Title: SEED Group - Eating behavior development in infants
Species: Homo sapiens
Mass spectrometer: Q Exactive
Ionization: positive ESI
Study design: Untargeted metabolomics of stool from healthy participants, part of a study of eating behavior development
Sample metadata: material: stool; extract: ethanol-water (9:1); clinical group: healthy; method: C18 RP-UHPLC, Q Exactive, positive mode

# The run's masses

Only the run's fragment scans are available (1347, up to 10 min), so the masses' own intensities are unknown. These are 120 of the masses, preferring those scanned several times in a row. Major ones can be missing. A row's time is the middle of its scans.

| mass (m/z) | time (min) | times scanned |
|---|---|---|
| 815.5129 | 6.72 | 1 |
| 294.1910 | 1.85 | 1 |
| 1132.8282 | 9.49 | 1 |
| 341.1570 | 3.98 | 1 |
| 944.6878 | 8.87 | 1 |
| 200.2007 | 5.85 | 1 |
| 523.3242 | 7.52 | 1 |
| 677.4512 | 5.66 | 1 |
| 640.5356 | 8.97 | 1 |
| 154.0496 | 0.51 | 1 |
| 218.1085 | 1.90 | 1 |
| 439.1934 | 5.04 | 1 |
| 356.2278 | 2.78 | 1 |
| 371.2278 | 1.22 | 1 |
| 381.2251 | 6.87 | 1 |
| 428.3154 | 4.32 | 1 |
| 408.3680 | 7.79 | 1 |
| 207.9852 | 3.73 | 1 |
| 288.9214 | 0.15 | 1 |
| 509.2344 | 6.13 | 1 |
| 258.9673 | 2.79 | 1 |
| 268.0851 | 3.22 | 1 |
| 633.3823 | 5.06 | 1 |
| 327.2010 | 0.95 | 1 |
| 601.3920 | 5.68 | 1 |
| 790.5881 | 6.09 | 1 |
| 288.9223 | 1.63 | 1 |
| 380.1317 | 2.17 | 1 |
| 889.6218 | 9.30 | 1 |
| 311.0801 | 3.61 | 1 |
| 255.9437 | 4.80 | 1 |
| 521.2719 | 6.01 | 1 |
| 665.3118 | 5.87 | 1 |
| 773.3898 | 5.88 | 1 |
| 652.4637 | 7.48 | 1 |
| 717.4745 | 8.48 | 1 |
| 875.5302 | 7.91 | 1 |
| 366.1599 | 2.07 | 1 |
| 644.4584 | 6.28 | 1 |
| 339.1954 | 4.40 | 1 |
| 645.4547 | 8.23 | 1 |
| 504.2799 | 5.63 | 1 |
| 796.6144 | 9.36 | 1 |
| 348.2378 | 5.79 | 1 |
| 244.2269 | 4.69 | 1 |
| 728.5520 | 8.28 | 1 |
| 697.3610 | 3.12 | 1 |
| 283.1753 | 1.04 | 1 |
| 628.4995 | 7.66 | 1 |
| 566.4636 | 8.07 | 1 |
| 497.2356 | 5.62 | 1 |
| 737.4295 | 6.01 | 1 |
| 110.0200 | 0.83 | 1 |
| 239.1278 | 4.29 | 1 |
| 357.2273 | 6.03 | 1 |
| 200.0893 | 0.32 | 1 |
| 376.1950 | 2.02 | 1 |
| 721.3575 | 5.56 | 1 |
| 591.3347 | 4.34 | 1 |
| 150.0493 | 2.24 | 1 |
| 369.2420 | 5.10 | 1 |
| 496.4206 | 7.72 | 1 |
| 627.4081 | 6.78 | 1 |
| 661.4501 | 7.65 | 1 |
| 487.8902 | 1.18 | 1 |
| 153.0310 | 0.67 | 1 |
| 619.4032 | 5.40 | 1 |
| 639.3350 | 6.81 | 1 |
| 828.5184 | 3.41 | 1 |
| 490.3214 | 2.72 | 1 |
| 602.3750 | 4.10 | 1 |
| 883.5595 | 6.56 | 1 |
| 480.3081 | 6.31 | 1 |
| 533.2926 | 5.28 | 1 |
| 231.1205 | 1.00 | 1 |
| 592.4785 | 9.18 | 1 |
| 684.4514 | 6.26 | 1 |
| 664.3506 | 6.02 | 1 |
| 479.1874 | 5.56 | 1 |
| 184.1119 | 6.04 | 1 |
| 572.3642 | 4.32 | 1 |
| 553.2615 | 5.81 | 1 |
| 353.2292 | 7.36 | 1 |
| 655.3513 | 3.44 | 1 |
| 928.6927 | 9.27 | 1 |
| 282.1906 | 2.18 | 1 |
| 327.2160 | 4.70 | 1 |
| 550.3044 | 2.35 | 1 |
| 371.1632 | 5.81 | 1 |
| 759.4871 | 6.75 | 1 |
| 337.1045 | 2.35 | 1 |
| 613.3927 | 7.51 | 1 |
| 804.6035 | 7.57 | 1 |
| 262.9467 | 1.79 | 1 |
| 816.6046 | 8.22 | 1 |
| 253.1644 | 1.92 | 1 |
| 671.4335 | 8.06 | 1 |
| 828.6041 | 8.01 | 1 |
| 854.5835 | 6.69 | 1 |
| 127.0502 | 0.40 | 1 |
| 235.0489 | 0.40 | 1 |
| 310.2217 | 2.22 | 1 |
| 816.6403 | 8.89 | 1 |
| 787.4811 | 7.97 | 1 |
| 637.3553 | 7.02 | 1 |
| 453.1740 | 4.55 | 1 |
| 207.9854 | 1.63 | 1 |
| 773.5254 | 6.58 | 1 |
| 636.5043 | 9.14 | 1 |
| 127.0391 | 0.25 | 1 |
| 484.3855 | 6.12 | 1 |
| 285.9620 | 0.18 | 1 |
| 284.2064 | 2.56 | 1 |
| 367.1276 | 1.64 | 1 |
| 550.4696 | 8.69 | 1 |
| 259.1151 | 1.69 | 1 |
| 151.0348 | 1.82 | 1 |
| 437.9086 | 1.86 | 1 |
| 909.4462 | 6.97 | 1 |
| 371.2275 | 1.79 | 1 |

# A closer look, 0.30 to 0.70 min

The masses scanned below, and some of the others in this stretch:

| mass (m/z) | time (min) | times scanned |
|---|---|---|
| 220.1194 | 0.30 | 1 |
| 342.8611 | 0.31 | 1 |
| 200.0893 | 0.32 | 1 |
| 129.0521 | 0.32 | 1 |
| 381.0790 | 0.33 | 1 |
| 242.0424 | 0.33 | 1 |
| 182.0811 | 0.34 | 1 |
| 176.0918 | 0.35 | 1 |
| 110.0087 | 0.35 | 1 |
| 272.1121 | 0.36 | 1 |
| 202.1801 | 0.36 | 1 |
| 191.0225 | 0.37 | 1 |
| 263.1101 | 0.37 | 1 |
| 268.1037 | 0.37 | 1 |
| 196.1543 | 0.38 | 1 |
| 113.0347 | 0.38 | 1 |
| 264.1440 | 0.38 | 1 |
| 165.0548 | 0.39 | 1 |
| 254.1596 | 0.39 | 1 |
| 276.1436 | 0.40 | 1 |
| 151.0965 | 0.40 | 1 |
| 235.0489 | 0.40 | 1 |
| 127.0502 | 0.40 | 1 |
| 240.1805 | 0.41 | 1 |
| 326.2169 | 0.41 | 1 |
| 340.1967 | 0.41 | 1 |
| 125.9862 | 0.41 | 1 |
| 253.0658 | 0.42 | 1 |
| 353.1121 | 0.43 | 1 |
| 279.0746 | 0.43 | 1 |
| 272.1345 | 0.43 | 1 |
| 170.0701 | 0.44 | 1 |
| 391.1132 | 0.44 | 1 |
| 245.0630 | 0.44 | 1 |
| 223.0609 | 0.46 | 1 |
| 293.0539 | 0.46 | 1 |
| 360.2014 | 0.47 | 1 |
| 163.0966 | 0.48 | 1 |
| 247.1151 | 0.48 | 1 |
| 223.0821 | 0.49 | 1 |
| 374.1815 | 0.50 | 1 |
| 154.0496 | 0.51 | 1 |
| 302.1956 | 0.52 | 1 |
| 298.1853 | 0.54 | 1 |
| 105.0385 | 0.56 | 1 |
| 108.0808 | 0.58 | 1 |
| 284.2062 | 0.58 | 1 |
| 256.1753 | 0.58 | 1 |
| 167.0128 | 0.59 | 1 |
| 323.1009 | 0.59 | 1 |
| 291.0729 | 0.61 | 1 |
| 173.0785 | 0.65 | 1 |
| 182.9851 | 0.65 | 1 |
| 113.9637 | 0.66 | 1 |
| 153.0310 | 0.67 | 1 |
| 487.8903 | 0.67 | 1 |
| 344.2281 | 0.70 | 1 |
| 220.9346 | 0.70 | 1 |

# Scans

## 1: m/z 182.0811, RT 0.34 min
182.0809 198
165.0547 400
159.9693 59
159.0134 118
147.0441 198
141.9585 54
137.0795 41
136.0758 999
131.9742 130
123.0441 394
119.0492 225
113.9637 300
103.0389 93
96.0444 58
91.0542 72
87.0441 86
Level 3: C9H11NO3 | [M+H]+ | Tyrosine or isomer | NC(Cc1ccc(O)cc1)C(=O)O.
Fragment ions: 182.0809 = C9H12NO3+ (precursor) | 165.0547 = C9H9O3+ (loss of NH3) | 147.0441 = C9H7O2+ (loss of H2O + NH3) | 136.0758 = C8H10NO+ (loss of CH2O2) | 123.0441 = C7H7O2+ (loss of C2H5NO) | 119.0492 = C8H7O+ (loss of CH5NO2) | 91.0542 = C7H7+ (loss of C2H5NO3)

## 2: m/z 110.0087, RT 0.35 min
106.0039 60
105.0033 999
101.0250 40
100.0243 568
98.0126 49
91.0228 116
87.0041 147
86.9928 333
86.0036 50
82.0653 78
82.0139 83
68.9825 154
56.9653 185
Reads as magnesium adduct ion (MgC3H4NO2+). Estimated probability 0.82.

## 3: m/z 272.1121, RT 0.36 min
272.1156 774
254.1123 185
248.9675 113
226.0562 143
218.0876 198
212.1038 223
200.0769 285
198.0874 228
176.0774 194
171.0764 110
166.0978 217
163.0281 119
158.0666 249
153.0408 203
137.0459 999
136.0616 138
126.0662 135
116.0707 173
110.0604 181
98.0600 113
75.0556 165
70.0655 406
Neutral losses: C6H10O5 to 110.0604. By mass alone: 137.0459 C5H5N4O+, 126.0662 C5H8N3O+, 116.0707 C5H10NO2+, 110.0604 C6H8NO+, 98.0600 C5H8NO+, 75.0556 C2H7N2O+, 70.0655 C4H8N+.

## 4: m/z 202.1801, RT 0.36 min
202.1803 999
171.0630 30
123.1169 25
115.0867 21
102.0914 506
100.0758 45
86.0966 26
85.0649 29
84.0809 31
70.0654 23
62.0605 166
Tentative: 4-Hydroxy-1-(2-hydroxyethyl)-2,2,6,6-tetramethylpiperidine (C11H23NO2, [M+H]+), CC1(C)CC(O)CC(C)(C)N1CCO, or a close isomer.
Fragment ions: 202.1803 = C11H24NO2+ (precursor) | 123.1169 = C9H15+ | 102.0914 = C5H12NO+ | 85.0649 = C5H9O+ | 84.0809 = C5H10N+ | 62.0605 = C2H8NO+

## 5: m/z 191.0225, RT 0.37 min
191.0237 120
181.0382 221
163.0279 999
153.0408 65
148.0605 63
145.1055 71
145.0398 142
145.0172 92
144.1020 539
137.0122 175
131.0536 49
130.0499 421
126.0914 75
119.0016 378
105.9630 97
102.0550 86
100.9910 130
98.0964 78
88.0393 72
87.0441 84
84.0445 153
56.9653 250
Reads as calcium adduct ion (CaC5H11O5+). Estimated probability 0.94.

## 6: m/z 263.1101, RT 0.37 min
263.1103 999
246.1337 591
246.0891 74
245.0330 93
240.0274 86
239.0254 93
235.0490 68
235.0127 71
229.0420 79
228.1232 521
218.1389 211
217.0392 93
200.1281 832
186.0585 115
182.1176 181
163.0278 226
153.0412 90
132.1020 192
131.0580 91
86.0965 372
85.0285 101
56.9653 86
By mass alone: 132.1020 C6H14NO2+, 86.0965 C5H12N+, 85.0285 C4H5O2+.

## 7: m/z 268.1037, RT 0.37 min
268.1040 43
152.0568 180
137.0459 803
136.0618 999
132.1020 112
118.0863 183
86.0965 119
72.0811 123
[M+H]+ of C10H13N5O4, probably Adenosine, Nc1ncnc2c1ncn2C1OC(CO)C(O)C1O. Estimated probability 0.77.
Ranked candidates for C10H13N5O4 [M+H]+: Adenosine, Nc1ncnc2c1ncn2C1OC(CO)C(O)C1O, p=0.77 | something else, p=0.23
Fragment ions: 268.1040 = C10H14N5O4+ (precursor) | 152.0568 = C5H6N5O+ | 137.0459 = C5H5N4O+ | 136.0618 = C5H6N5+ protonated adenine | 72.0811 = C4H10N+

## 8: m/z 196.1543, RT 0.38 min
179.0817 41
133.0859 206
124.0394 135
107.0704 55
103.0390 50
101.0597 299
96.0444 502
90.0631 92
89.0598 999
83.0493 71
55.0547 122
Likely formula C8H18O4 ([M+NH4]+, ion C8H22NO4+). Estimated probability 0.75.
Fragment ions: 107.0704 = C4H11O3+ (loss of C4H11NO) | 103.0390 = C4H7O3+ | 101.0597 = C5H9O2+ | 89.0598 = C4H9O2+ | 83.0493 = C5H7O+ | 55.0547 = C4H7+

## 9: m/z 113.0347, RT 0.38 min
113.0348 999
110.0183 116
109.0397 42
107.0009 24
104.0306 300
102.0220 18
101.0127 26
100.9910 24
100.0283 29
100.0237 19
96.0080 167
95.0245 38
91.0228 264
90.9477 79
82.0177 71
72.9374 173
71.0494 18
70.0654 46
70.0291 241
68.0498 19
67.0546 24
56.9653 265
Composition C4H5N2O2+; not identified further.

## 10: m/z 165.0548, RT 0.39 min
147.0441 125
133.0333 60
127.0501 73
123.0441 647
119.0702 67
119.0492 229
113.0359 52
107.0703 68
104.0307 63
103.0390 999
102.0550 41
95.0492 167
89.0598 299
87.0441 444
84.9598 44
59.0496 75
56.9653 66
Appears at about the same time as scan 1, and the two masses fit one molecule, C9H11NO3, as [M+H]+ there and [M+H-NH3]+ here. So this ion is probably C9H9O3+.

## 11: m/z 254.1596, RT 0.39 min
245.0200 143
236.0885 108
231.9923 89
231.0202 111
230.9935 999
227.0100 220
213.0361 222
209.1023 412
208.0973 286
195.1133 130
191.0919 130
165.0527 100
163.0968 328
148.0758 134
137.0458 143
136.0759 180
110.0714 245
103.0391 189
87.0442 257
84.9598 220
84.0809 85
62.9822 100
Composition C11H20N5O2+; not identified further. A better scan would help confirm this.

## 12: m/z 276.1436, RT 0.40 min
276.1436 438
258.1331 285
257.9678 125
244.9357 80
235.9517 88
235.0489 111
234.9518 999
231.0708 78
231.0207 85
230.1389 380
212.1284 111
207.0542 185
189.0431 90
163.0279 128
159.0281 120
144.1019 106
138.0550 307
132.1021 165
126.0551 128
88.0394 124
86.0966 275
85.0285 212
Tentative composition C12H22NO6+. Estimated probability 0.86. Class: Carboxylic acids and derivatives.
Fragment ions: 276.1436 = C12H22NO6+ (precursor) | 258.1331 = C12H20NO5+ (loss of H2O) | 230.1389 = C11H20NO4+ (loss of CH2O2) | 212.1284 = C11H18NO3+ (loss of CH2O2 + H2O) | 159.0281 = C6H7O5+ | 144.1019 = C7H14NO2+ | 138.0550 = C7H8NO2+ | 132.1021 = C6H14NO2+ | 126.0551 = C6H8NO2+ | 88.0394 = C3H6NO2+ | 86.0966 = C5H12N+ | 85.0285 = C4H5O2+

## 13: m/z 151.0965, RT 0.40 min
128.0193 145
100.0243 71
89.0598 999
Tentatively Triethylene glycol, OCCOCCOCCO (C6H14O4, [M+H]+). Estimated probability 0.58. Class: Organooxygen compounds.
Ranked candidates for C6H14O4 [M+H]+: Triethylene glycol, OCCOCCOCCO, p=0.58 | something else, p=0.42
Fragment ions: 89.0598 = C4H9O2+ (loss of C2H6O2)

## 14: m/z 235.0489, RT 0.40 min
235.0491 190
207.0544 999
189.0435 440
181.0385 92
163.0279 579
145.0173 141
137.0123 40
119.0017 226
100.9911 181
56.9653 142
Likely metal adduct ion. Estimated probability 0.90.

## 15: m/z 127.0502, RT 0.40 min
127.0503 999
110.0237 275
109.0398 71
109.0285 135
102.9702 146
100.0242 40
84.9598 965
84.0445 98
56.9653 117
Likely formula C5H6N2O2 ([M+H]+, ion C5H7N2O2+).

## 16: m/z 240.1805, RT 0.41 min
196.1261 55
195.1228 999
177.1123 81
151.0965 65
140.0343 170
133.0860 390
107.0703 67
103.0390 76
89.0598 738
[M+NH4]+ of C10H22O5, probably 3,6,9,12-Tetraoxatetradecan-1-ol, CCOCCOCCOCCOCCO. Estimated probability 0.72.
Ranked candidates for C10H22O5 [M+NH4]+: 3,6,9,12-Tetraoxatetradecan-1-ol, CCOCCOCCOCCOCCO, p=0.72 | something else, p=0.28
Fragment ions: 195.1228 = C8H19O5+ (loss of C2H7N) | 177.1123 = C8H17O4+ | 151.0965 = C6H15O4+ (*OCCOCCOCCO) | 107.0703 = C4H11O3+ (*OCCOCCO) | 103.0390 = C4H7O3+ | 89.0598 = C4H9O2+

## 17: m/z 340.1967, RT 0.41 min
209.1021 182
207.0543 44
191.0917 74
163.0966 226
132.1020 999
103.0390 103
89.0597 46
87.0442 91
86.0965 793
Tentative composition C14H30NO8+. Estimated probability 0.66.
Fragment ions: 209.1021 = C8H17O6+ | 191.0917 = C8H15O5+ | 163.0966 = C7H15O4+ | 132.1020 = C6H14NO2+ | 103.0390 = C4H7O3+ | 89.0597 = C4H9O2+ | 87.0442 = C4H7O2+ | 86.0965 = C5H12N+

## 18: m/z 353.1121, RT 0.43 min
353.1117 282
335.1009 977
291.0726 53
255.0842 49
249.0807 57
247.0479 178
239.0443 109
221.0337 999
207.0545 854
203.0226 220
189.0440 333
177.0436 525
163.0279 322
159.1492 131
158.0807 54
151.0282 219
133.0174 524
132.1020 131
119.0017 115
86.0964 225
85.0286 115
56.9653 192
Neutral losses: H2O to 335.1009, C6H10O4 to 207.0545. By mass alone: 159.1492 C8H19N2O+, 132.1020 C6H14NO2+, 86.0964 C5H12N+, 85.0286 C4H5O2+. Ranked ion formulas (unconfirmed): C11H21N4O7S+, score 0.36.

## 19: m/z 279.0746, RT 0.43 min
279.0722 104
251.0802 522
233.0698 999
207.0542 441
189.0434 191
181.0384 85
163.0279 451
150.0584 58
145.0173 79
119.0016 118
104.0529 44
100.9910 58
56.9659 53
Likely metal adduct ion. Estimated probability 0.60.

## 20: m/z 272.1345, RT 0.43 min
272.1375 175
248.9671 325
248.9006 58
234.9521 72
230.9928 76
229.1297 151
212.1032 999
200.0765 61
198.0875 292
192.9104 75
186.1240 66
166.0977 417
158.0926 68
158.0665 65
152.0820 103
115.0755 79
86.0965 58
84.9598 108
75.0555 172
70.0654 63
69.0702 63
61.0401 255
Tentative composition C10H18N5O4+. A better scan would help confirm this. Estimated probability 0.82.
Fragment ions: 272.1375 = C10H18N5O4+ (precursor) | 229.1297 = C9H17N4O3+ (loss of HNCO) | 212.1032 = C9H14N3O3+ (loss of CH4N2O) | 198.0875 = C8H12N3O3+ (loss of C2H6N2O) | 186.1240 = C8H16N3O2+ (loss of C2H2N2O2) | 166.0977 = C8H12N3O+ | 158.0926 = C6H12N3O2+ | 152.0820 = C7H10N3O+ | 115.0755 = C6H11O2+ | 86.0965 = C5H12N+ | 75.0555 = C2H7N2O+ | 70.0654 = C4H8N+ | 69.0702 = C5H9+

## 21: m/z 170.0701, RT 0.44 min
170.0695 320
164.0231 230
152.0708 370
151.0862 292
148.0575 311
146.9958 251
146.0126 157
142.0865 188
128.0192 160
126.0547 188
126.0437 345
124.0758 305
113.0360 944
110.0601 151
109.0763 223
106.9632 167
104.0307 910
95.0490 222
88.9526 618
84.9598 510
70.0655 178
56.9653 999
By mass alone: 124.0758 C7H10NO+, 110.0601 C6H8NO+, 109.0763 C6H9N2+, 95.0490 C6H7O+.

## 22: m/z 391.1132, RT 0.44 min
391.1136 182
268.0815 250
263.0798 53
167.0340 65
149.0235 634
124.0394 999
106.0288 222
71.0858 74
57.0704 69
Tentatively O=C(OC1C(O)C(O)C(OC(=O)c2cccnc2)C(O)C1O)c1cccnc1 or a related isomer (C18H18N2O8, [M+H]+). Estimated probability 0.52. Class: Pyridines and derivatives.
Ranked candidates for C18H18N2O8 [M+H]+: O=C(OC1C(O)C(O)C(OC(=O)c2cccnc2)C(O)C1O)c1cccnc1, p=0.13 | O=C(OCC1OC(OC(=O)c2cccnc2)C(O)C(O)C1O)c1cccnc1 (in silico), p=0.04 | something else, p=0.83
Fragment ions: 391.1136 = C18H19N2O8+ (precursor) | 268.0815 = C12H14NO6+ | 167.0340 = C8H7O4+ | 149.0235 = C8H5O3+ | 124.0394 = C6H6NO2+ | 106.0288 = C6H4NO+ | 71.0858 = C5H11+ | 57.0704 = C4H9+

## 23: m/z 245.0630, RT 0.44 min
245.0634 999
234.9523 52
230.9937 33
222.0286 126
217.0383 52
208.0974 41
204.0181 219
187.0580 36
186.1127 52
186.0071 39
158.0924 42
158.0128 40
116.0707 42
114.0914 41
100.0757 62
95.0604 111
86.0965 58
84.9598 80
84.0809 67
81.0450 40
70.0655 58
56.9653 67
By mass alone: 95.0604 C5H7N2+, 81.0450 C4H5N2+, 70.0655 C4H8N+.

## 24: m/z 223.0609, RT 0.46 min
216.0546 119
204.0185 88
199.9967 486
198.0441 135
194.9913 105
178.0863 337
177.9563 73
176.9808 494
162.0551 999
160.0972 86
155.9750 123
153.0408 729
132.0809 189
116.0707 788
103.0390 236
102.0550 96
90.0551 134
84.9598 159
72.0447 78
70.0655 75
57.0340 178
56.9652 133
By mass alone: 160.0972 C7H14NO3+, 116.0707 C5H10NO2+, 103.0390 C4H7O3+, 102.0550 C4H8NO2+, 90.0551 C3H8NO2+, 72.0447 C3H6NO+, 70.0655 C4H8N+, 57.0340 C3H5O+.

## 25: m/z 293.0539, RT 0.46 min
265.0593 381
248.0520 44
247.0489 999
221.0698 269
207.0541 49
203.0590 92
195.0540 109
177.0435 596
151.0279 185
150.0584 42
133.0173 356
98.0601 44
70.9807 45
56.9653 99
Reads as calcium adduct ion (CaC9H17O8+). Estimated probability 0.74.

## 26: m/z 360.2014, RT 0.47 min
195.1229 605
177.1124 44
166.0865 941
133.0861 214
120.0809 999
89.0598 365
Ranked ion formulas (unconfirmed): C17H30NO7+, score 0.68. If C17H30NO7+: assigned product ions: 195.1229 C8H19O5+, 177.1124 C8H17O4+, 166.0865 C9H12NO2+, 89.0598 C4H9O2+.

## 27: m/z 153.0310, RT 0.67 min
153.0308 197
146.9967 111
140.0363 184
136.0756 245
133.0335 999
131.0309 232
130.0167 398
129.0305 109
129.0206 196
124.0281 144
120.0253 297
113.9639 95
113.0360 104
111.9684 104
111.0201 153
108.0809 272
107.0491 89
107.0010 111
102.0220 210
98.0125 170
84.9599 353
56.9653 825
Neutral losses: C2H2O to 111.0201.

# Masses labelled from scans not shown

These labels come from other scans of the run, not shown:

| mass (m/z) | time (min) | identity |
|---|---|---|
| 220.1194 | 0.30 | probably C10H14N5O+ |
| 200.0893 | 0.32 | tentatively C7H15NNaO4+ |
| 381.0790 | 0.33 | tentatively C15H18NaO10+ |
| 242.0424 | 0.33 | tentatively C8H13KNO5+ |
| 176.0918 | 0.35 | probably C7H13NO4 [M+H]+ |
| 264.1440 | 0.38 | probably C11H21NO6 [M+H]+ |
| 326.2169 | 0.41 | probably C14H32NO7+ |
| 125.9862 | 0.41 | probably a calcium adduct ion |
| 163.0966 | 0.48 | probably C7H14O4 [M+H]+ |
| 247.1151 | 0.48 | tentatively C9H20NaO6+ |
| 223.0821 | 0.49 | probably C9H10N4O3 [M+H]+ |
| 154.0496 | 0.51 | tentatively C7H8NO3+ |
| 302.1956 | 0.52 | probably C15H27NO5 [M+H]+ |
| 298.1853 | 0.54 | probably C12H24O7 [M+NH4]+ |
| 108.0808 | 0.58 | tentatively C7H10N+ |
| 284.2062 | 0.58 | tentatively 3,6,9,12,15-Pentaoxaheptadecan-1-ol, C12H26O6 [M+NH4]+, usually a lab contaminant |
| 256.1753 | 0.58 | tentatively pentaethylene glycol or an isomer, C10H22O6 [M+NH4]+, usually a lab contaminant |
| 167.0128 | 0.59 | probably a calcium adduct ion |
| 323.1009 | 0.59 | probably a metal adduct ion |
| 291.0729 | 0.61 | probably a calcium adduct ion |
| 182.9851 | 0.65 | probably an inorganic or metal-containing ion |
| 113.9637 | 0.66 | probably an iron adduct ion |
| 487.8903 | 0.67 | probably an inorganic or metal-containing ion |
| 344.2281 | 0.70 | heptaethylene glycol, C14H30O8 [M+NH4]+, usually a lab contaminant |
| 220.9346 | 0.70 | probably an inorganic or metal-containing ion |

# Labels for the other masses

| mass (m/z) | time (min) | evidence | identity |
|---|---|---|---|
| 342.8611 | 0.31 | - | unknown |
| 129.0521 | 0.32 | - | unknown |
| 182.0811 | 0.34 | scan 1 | tentatively Tyrosine or an isomer, C9H11NO3 [M+H]+ |
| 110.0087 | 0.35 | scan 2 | probably a magnesium adduct ion |
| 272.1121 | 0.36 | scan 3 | unknown |
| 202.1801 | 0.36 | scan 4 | tentatively 4-Hydroxy-1-(2-hydroxyethyl)-2,2,6,6-tetramethylpiperidine or an isomer, C11H23NO2 [M+H]+, usually a lab contaminant |
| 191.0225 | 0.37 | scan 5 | probably a calcium adduct ion |
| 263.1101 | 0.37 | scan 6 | unknown |
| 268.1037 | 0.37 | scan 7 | likely Adenosine, C10H13N5O4 [M+H]+ |
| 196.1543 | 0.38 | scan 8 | probably C8H18O4 [M+NH4]+ |
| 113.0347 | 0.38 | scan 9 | probably C4H5N2O2+ |
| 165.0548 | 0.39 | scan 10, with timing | probably [M+H-NH3]+ of the molecule that gives 182.0811 (tentatively Tyrosine or an isomer) |
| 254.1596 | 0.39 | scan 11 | probably C11H20N5O2+ |
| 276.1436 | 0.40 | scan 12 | tentatively C12H22NO6+ |
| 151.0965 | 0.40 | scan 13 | tentatively Triethylene glycol, C6H14O4 [M+H]+, usually a lab contaminant |
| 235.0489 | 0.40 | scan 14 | probably a metal adduct ion |
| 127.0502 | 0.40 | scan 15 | probably C5H6N2O2 [M+H]+ |
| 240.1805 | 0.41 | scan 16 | likely 3,6,9,12-Tetraoxatetradecan-1-ol, C10H22O5 [M+NH4]+, usually a lab contaminant |
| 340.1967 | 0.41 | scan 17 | tentatively C14H30NO8+ |
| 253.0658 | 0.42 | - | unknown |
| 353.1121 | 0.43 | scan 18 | unknown |
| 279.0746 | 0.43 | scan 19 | probably a metal adduct ion |
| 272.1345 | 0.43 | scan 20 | tentatively C10H18N5O4+ |
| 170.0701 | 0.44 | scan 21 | unknown |
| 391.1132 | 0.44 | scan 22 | tentatively O=C(OC1C(O)C(O)C(OC(=O)c2cccnc2)C(O)C1O)c1cccnc1 or an isomer, C18H18N2O8 [M+H]+ |
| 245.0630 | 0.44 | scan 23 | unknown |
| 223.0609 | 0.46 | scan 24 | unknown |
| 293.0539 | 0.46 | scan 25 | probably a calcium adduct ion |
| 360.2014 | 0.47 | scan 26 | unknown |
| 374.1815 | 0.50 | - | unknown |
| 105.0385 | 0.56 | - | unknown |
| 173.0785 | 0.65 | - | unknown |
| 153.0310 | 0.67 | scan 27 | unknown |

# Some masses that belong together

- At 0.34 min, 2 masses probably come from one molecule, tentatively Tyrosine or an isomer (C9H11NO3): 182.0811 [M+H]+ and 165.0548 [M+H-NH3]+.